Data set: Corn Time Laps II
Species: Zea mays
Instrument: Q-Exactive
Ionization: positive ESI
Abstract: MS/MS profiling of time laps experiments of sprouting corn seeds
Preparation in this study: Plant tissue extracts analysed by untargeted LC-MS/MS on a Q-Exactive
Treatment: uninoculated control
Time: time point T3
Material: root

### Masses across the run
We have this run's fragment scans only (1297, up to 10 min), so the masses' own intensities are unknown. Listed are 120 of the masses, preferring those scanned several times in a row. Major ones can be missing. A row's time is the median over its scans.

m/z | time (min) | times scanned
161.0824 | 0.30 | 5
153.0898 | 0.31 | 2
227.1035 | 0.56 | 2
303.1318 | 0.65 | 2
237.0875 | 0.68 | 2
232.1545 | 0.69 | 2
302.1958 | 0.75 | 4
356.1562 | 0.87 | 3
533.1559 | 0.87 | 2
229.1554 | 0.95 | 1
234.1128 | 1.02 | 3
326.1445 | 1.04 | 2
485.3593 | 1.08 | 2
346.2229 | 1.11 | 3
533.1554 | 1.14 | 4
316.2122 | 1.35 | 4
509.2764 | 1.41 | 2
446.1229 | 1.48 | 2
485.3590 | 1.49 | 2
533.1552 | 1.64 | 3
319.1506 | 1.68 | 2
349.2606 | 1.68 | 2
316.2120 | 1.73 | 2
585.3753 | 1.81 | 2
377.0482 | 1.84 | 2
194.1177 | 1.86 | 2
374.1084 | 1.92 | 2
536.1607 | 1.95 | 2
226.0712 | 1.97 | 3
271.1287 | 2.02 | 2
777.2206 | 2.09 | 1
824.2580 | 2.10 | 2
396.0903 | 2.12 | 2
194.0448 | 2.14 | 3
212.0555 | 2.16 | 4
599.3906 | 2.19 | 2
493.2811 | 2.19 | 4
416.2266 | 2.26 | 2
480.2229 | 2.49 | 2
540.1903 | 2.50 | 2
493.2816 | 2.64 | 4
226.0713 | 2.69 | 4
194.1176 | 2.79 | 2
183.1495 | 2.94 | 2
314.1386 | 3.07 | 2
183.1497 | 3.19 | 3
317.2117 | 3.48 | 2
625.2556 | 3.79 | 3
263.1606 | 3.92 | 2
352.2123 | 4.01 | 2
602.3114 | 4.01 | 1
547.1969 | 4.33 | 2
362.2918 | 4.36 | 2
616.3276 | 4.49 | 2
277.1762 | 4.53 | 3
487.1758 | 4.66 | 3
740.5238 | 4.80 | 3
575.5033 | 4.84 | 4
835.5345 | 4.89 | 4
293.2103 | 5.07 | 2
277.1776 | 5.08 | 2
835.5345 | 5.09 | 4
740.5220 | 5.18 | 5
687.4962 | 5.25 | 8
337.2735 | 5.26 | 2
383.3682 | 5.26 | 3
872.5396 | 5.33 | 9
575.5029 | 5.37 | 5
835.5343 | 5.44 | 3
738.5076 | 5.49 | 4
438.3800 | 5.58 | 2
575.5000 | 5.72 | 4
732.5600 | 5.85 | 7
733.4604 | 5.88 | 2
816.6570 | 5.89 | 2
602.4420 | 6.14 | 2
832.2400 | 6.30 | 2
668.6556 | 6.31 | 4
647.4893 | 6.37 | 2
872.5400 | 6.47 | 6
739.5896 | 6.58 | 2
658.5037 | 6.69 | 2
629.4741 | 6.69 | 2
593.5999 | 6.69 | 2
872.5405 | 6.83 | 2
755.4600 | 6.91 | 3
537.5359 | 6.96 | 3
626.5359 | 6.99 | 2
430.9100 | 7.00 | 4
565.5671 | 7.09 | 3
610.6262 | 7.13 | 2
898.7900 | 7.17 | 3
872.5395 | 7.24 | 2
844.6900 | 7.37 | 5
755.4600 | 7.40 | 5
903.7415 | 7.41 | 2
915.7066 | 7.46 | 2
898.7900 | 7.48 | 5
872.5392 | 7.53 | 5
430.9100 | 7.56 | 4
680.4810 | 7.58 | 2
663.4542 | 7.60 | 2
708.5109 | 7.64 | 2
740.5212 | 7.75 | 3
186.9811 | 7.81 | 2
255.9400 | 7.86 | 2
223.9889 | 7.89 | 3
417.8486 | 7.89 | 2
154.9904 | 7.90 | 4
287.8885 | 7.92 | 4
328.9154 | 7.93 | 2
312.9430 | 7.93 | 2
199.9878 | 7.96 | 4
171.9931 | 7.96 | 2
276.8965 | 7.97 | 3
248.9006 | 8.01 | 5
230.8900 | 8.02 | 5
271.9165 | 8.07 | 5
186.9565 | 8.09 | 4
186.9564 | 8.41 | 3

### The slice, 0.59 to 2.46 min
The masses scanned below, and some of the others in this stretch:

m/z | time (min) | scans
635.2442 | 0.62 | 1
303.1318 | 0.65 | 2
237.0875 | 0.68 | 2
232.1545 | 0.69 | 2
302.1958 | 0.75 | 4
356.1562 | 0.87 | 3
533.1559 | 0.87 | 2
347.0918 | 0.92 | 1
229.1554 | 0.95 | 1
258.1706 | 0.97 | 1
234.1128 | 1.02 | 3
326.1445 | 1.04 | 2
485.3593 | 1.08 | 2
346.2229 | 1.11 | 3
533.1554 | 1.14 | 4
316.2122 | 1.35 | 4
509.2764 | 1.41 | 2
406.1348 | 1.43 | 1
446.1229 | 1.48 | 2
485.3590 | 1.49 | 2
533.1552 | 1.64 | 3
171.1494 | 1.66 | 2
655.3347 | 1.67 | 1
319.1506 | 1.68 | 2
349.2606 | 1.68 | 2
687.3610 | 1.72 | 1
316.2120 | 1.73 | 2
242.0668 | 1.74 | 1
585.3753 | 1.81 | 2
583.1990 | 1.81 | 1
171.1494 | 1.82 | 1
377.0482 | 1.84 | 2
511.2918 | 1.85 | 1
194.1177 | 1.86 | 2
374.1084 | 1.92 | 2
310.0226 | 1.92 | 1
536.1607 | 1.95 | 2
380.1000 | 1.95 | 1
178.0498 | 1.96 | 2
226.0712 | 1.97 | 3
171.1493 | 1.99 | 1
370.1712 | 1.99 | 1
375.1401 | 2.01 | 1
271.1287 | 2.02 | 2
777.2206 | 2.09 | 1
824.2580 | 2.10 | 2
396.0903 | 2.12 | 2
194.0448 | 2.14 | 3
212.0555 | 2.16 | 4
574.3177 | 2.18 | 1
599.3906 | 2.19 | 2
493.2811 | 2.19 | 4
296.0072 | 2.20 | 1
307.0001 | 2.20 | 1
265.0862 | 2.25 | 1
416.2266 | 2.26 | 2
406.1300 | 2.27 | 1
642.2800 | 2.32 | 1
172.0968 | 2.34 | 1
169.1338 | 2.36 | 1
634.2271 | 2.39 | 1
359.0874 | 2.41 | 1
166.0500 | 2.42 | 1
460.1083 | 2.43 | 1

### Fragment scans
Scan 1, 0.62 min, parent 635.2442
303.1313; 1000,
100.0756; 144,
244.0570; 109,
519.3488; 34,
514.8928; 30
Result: Formula candidates: C30H39N2O13+, score 0.17. Small ions: 100.0756 C5H10NO+.

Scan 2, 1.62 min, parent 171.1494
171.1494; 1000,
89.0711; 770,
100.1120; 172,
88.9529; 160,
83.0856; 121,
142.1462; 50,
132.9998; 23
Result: Ion C9H19N2O+, likely [M+H]+ of C9H18N2O; structure open. (p = 0.93).
Structure candidates for C9H18N2O [M+H]+, most likely first: 2-amino-N-cyclohexylpropanamide, CC(N)C(=O)NC1CCCCC1 0.04; 2-(methylamino)-N-(1-methylcyclopentyl)acetamide, CNCC(=O)NC1(C)CCCC1 0.04; 1-Cyclohexyl-3-ethylurea, CCNC(=O)NC1CCCCC1 0.04; other 0.88
Annotated peaks: 171.1494 C9H19N2O+ (precursor); 100.1120 C6H14N+; 89.0711 C3H9N2O+; 83.0856 C6H11+

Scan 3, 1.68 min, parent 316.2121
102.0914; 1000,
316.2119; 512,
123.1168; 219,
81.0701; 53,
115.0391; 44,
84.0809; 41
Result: Ion C16H30NO5+, likely [M+H]+ of C16H29NO5; structure open. (p = 0.91). Class: Fatty Acyls.
Structure candidates for C16H29NO5 [M+H]+, most likely first: COC(=O)CCC(=O)OCCN1C(C)(C)CC(O)CC1(C)C 0.11; CC1(C)CC(OC(=O)CCCC(=O)O)CC(C)(C)N1CCO (in silico) 0.03; COC(=O)CCC(=O)OC1CC(C)(C)N(CCO)C(C)(C)C1 (in silico) 0.03; other 0.83
Annotated peaks: 316.2119 C16H30NO5+ (precursor); 123.1168 C9H15+; 115.0391 C5H7O3+; 102.0914 C5H12NO+; 84.0809 C5H10N+; 81.0701 C6H9+

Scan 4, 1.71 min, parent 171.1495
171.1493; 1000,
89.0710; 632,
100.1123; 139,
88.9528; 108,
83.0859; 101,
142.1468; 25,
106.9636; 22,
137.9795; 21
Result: Ion C9H19N2O+, likely [M+H]+ of C9H18N2O; structure open. (p = 0.93).
Structure candidates for C9H18N2O [M+H]+, most likely first: 2-amino-N-cyclohexylpropanamide, CC(N)C(=O)NC1CCCCC1 0.04; 2-(methylamino)-N-(1-methylcyclopentyl)acetamide, CNCC(=O)NC1(C)CCCC1 0.04; 1-Cyclohexyl-3-ethylurea, CCNC(=O)NC1CCCCC1 0.04; other 0.88
Annotated peaks: 171.1493 C9H19N2O+ (precursor); 100.1123 C6H14N+; 89.0710 C3H9N2O+; 83.0859 C6H11+

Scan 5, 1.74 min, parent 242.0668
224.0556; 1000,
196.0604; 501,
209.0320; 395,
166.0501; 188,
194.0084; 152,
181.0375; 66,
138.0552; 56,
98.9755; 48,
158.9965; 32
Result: Ion formula probably C10H12NO6+. (p = 0.68).
Annotated peaks: 224.0556 C10H10NO5+; 209.0320 C9H7NO5+•; 196.0604 C9H10NO4+; 166.0501 C8H8NO3+; 138.0552 C7H8NO2+

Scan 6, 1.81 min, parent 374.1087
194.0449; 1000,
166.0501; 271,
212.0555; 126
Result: Ion formula C15H20NO10+; adduct and structure open. (p = 1.00). Class: Organooxygen compounds.
Annotated peaks: 212.0555 C9H10NO5+; 194.0449 C9H8NO4+; 166.0501 C8H8NO3+

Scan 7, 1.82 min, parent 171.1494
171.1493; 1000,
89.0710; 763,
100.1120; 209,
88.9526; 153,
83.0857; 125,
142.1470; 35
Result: Ion C9H19N2O+, likely [M+H]+ of C9H18N2O; structure open. (p = 0.93).
Structure candidates for C9H18N2O [M+H]+, most likely first: 2-amino-N-cyclohexylpropanamide, CC(N)C(=O)NC1CCCCC1 0.04; 2-(methylamino)-N-(1-methylcyclopentyl)acetamide, CNCC(=O)NC1(C)CCCC1 0.04; 1-Cyclohexyl-3-ethylurea, CCNC(=O)NC1CCCCC1 0.04; other 0.88
Annotated peaks: 171.1493 C9H19N2O+ (precursor); 100.1120 C6H14N+; 89.0710 C3H9N2O+; 83.0857 C6H11+

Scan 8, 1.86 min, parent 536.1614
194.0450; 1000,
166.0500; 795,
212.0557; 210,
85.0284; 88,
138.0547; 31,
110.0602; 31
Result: Ion formula C21H30NO15+; adduct and structure open. (p = 1.00). Class: Benzoxazines.
Annotated peaks: 212.0557 C9H10NO5+; 194.0450 C9H8NO4+; 166.0500 C8H8NO3+; 85.0284 C4H5O2+

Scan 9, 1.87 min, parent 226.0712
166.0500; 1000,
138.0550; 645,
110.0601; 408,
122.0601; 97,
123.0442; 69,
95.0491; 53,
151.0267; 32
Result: Ion formula C10H12NO5+; adduct and structure open. (p = 1.00).
Annotated peaks: 166.0500 C8H8NO3+; 138.0550 C7H8NO2+; 123.0442 C7H7O2+; 122.0601 C7H8NO+; 110.0601 C6H8NO+; 95.0491 C6H7O+

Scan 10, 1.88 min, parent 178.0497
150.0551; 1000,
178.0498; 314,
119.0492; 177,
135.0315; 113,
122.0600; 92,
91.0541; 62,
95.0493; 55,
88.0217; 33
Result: Ion formula C9H8NO3+; adduct and structure open. Possibly formed in the source. (p = 1.00).
Annotated peaks: 178.0498 C9H8NO3+ (precursor); 150.0551 C8H8NO2+; 135.0315 C7H5NO2+•; 122.0600 C7H8NO+; 119.0492 C8H7O+; 95.0493 C6H7O+; 91.0541 C7H7+

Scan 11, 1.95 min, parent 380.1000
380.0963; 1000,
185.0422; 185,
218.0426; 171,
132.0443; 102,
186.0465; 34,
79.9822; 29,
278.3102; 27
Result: Formula candidates: C12H25NNaO7P2+, score 0.34.

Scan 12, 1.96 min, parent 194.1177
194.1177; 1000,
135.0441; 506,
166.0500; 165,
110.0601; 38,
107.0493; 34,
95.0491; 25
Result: Ion formula C11H16NO2+; adduct and structure open. (p = 1.00).
Annotated peaks: 194.1177 C11H16NO2+ (precursor); 135.0441 C8H7O2+; 110.0601 C6H8NO+; 107.0493 C7H7O+; 95.0491 C6H7O+

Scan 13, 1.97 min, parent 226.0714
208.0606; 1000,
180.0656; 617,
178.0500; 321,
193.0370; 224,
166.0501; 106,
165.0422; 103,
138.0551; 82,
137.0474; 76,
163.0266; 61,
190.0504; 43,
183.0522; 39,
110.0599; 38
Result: Ion formula C10H12NO5+; adduct and structure open. (p = 1.00).
Annotated peaks: 208.0606 C10H10NO4+; 193.0370 C9H7NO4+•; 190.0504 C10H8NO3+; 180.0656 C9H10NO3+; 178.0500 C9H8NO3+; 166.0501 C8H8NO3+; 165.0422 C8H7NO3+•; 138.0551 C7H8NO2+

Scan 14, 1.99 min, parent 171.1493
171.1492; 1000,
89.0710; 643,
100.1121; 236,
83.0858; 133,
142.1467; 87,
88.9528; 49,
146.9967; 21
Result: Ion C9H19N2O+, likely [M+H]+ of C9H18N2O; structure open. (p = 0.92).
Structure candidates for C9H18N2O [M+H]+, most likely first: 2-amino-N-cyclohexylpropanamide, CC(N)C(=O)NC1CCCCC1 0.04; 2-(methylamino)-N-(1-methylcyclopentyl)acetamide, CNCC(=O)NC1(C)CCCC1 0.04; 1-Cyclohexyl-3-ethylurea, CCNC(=O)NC1CCCCC1 0.04; other 0.88
Annotated peaks: 171.1492 C9H19N2O+ (precursor); 100.1121 C6H14N+; 89.0710 C3H9N2O+; 83.0858 C6H11+

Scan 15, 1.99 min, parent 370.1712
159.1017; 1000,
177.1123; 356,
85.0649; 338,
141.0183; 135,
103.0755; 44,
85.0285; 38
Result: Ion C14H28NO10+, likely [M+NH4]+ of C14H24O10; structure open. (p = 0.99).
Annotated peaks: 177.1123 C8H17O4+; 159.1017 C8H15O3+; 141.0183 C6H5O4+; 103.0755 C5H11O2+; 85.0649 C5H9O+

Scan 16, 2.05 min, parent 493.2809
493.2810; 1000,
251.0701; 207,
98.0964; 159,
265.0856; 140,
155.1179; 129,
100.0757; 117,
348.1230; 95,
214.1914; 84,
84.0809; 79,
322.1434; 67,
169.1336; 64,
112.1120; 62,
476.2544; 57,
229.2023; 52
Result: Ion formula C28H37N4O4+; adduct and structure open. Possibly formed in the source. (p = 1.00).
Annotated peaks: 493.2810 C28H37N4O4+ (precursor); 476.2544 C28H34N3O4+; 348.1230 C21H18NO4+; 322.1434 C20H20NO3+; 265.0856 C17H13O3+; 251.0701 C16H11O3+; 229.2023 C11H25N4O+; 214.1914 C11H24N3O+; 169.1336 C9H17N2O+; 155.1179 C8H15N2O+; 112.1120 C7H14N+; 100.0757 C5H10NO+; 98.0964 C6H12N+; 84.0809 C5H10N+

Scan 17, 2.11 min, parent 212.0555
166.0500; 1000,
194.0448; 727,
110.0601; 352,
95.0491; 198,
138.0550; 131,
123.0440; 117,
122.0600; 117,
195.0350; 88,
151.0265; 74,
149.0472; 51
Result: Ion formula C9H10NO5+; adduct and structure open. (p = 1.00). Class: Benzoxazines.
Annotated peaks: 194.0448 C9H8NO4+; 166.0500 C8H8NO3+; 138.0550 C7H8NO2+; 123.0440 C7H7O2+; 122.0600 C7H8NO+; 110.0601 C6H8NO+; 95.0491 C6H7O+

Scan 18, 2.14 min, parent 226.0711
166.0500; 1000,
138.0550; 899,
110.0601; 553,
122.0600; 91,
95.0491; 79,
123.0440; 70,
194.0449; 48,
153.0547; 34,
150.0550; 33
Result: C10H11NO5, [M+H]+: HDMBOA or an isomer (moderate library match). c12ccc(OC)cc1OC(O)C(=O)N2OC.
Annotated peaks: 166.0500 C8H8NO3+; 150.0550 C8H8NO2+; 138.0550 C7H8NO2+; 122.0600 C7H8NO+; 110.0601 C6H8NO+

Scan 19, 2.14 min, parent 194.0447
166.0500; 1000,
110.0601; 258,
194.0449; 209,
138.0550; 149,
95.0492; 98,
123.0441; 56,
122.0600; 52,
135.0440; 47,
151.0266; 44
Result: Ion formula C9H8NO4+; adduct and structure open. (p = 1.00).
Annotated peaks: 194.0449 C9H8NO4+ (precursor); 166.0500 C8H8NO3+; 138.0550 C7H8NO2+; 135.0440 C8H7O2+; 123.0441 C7H7O2+; 122.0600 C7H8NO+; 110.0601 C6H8NO+; 95.0492 C6H7O+

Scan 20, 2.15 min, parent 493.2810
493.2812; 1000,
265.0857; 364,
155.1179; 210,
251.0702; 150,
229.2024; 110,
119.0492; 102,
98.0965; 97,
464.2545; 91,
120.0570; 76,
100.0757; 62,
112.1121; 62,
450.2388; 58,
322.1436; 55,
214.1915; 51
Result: Ion formula C28H37N4O4+; adduct and structure open. (p = 0.98). Class: 2-arylbenzofuran flavonoids. Possibly formed in the source.
Annotated peaks: 493.2812 C28H37N4O4+ (precursor); 464.2545 C27H34N3O4+; 450.2388 C26H32N3O4+; 322.1436 C20H20NO3+; 265.0857 C17H13O3+; 251.0702 C16H11O3+; 229.2024 C11H25N4O+; 214.1915 C11H24N3O+; 155.1179 C8H15N2O+; 120.0570 C8H8O+•; 119.0492 C8H7O+; 112.1121 C7H14N+; 100.0757 C5H10NO+; 98.0965 C6H12N+

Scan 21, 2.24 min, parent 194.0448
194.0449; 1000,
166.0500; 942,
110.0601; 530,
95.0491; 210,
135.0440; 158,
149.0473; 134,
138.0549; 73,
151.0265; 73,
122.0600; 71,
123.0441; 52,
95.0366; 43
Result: Ion formula C9H8NO4+; adduct and structure open. (p = 1.00).
Annotated peaks: 194.0449 C9H8NO4+ (precursor); 166.0500 C8H8NO3+; 149.0473 C8H7NO2+•; 138.0549 C7H8NO2+; 135.0440 C8H7O2+; 123.0441 C7H7O2+; 122.0600 C7H8NO+; 110.0601 C6H8NO+; 95.0491 C6H7O+

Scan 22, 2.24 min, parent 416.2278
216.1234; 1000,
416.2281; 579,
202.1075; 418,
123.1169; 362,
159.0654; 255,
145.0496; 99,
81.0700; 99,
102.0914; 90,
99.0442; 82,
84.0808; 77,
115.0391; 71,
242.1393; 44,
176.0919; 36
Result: Ion C20H34NO8+, likely [M+H]+ of C20H33NO8; structure open. (p = 0.95).
Annotated peaks: 416.2281 C20H34NO8+ (precursor); 242.1393 C12H20NO4+; 216.1234 C10H18NO4+; 202.1075 C9H16NO4+; 159.0654 C7H11O4+; 145.0496 C6H9O4+; 123.1169 C9H15+; 115.0391 C5H7O3+; 102.0914 C5H12NO+; 99.0442 C5H7O2+; 84.0808 C5H10N+; 81.0700 C6H9+

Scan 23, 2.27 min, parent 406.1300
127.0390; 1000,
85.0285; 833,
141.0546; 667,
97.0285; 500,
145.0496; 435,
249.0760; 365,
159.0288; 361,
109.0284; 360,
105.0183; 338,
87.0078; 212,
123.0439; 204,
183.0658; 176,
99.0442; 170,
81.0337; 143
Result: Formula candidates: C23H20NO6+, score 0.25. Small ions: 141.0546 C7H9O3+, 127.0390 C6H7O3+, 109.0284 C6H5O2+, 105.0183 C3H5O4+, 99.0442 C5H7O2+, 97.0285 C5H5O2+, 87.0078 C3H3O3+, 85.0285 C4H5O2+, 81.0337 C5H5O+.

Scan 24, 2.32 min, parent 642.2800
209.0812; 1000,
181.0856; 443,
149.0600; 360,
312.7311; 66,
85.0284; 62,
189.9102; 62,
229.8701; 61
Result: Ion C30H44NO14+, likely [M+NH4]+ of C30H40O14; structure open. (p = 0.95).
Annotated peaks: 209.0812 C11H13O4+; 181.0856 C10H13O3+; 149.0600 C9H9O2+; 85.0284 C4H5O2+

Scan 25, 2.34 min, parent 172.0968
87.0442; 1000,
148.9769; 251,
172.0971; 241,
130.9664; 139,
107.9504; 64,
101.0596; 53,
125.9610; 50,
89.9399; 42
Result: Ion formula C8H14NO3+; adduct and structure open. Possibly formed in the source. (p = 0.95).
Annotated peaks: 172.0971 C8H14NO3+ (precursor); 101.0596 C5H9O2+; 87.0442 C4H7O2+

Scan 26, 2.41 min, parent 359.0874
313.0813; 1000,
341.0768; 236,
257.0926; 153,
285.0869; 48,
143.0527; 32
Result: Ion formula probably C17H15N2O7+. (p = 0.70).
Annotated peaks: 341.0768 C17H13N2O6+; 313.0813 C16H13N2O5+; 285.0869 C15H13N2O4+; 257.0926 C14H13N2O3+

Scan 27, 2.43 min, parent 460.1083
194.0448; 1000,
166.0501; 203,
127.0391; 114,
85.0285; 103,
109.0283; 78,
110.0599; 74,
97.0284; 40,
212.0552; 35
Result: Ion formula C18H22NO13+; adduct and structure open. (p = 1.00).
Annotated peaks: 194.0448 C9H8NO4+; 166.0501 C8H8NO3+; 127.0391 C6H7O3+; 110.0599 C6H8NO+; 109.0283 C6H5O2+; 97.0284 C5H5O2+; 85.0285 C4H5O2+

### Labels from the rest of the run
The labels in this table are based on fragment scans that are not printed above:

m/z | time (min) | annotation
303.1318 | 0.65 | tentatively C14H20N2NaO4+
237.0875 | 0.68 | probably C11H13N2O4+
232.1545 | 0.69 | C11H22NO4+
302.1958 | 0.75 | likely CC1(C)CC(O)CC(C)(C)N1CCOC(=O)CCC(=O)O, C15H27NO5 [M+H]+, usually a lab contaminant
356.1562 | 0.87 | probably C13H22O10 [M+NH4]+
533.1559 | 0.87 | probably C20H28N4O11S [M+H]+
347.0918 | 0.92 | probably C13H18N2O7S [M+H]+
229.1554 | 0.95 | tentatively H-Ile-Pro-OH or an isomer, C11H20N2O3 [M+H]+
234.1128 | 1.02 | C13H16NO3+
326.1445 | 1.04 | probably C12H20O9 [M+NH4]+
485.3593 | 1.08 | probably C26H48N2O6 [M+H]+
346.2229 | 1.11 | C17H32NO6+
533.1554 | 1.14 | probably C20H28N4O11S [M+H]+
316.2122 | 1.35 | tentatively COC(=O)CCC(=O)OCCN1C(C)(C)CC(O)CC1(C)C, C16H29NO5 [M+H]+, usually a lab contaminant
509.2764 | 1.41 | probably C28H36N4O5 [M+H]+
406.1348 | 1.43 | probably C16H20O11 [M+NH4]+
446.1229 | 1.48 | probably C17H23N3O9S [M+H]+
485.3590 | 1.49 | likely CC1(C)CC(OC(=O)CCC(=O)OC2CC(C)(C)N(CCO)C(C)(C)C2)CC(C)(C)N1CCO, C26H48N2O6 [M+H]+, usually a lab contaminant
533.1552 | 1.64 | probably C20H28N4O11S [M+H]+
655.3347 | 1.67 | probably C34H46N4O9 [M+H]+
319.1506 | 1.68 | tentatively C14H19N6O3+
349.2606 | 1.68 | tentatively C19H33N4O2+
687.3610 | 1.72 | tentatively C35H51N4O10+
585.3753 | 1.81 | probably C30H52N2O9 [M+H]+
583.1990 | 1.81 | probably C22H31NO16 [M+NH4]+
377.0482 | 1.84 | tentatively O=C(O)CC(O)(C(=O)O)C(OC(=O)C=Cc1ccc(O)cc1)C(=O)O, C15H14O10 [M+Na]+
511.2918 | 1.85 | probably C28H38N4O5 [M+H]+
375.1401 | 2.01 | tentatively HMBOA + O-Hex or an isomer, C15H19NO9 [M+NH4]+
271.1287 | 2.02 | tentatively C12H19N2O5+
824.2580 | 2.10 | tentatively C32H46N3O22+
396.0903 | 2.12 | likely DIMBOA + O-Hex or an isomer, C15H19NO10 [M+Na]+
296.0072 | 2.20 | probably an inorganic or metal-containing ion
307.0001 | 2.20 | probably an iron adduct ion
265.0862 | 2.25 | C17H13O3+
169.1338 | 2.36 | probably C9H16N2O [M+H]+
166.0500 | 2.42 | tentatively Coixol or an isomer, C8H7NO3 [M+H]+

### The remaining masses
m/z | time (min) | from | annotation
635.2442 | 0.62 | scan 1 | unlabelled
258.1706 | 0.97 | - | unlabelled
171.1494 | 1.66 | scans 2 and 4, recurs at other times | probably C9H18N2O [M+H]+ (perhaps background, or a peak's tail)
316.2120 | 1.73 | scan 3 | probably C16H29NO5 [M+H]+
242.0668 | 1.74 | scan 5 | tentatively C10H12NO6+
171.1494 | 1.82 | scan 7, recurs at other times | probably C9H18N2O [M+H]+ (perhaps background, or a peak's tail)
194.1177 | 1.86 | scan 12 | C11H16NO2+
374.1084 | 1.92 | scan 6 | C15H20NO10+
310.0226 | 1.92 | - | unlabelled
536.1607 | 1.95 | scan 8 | C21H30NO15+
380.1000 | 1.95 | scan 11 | unlabelled
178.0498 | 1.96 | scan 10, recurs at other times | C9H8NO3+ (perhaps background, or a peak's tail)
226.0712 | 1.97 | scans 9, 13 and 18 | tentatively HDMBOA or an isomer, C10H11NO5 [M+H]+
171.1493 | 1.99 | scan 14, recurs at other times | probably C9H18N2O [M+H]+ (perhaps background, or a peak's tail)
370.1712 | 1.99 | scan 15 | probably C14H24O10 [M+NH4]+
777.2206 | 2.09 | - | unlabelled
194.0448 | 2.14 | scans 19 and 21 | C9H8NO4+
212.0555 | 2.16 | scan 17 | C9H10NO5+
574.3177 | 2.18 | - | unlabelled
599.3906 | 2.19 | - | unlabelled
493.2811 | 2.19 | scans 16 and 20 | C28H37N4O4+
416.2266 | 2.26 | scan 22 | probably C20H33NO8 [M+H]+
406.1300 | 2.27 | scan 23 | unlabelled
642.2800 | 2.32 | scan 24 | probably C30H40O14 [M+NH4]+
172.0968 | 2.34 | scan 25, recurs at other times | probably C8H14NO3+ (perhaps background, or a peak's tail)
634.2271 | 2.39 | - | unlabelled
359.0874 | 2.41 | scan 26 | tentatively C17H15N2O7+
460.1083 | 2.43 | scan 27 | C18H22NO13+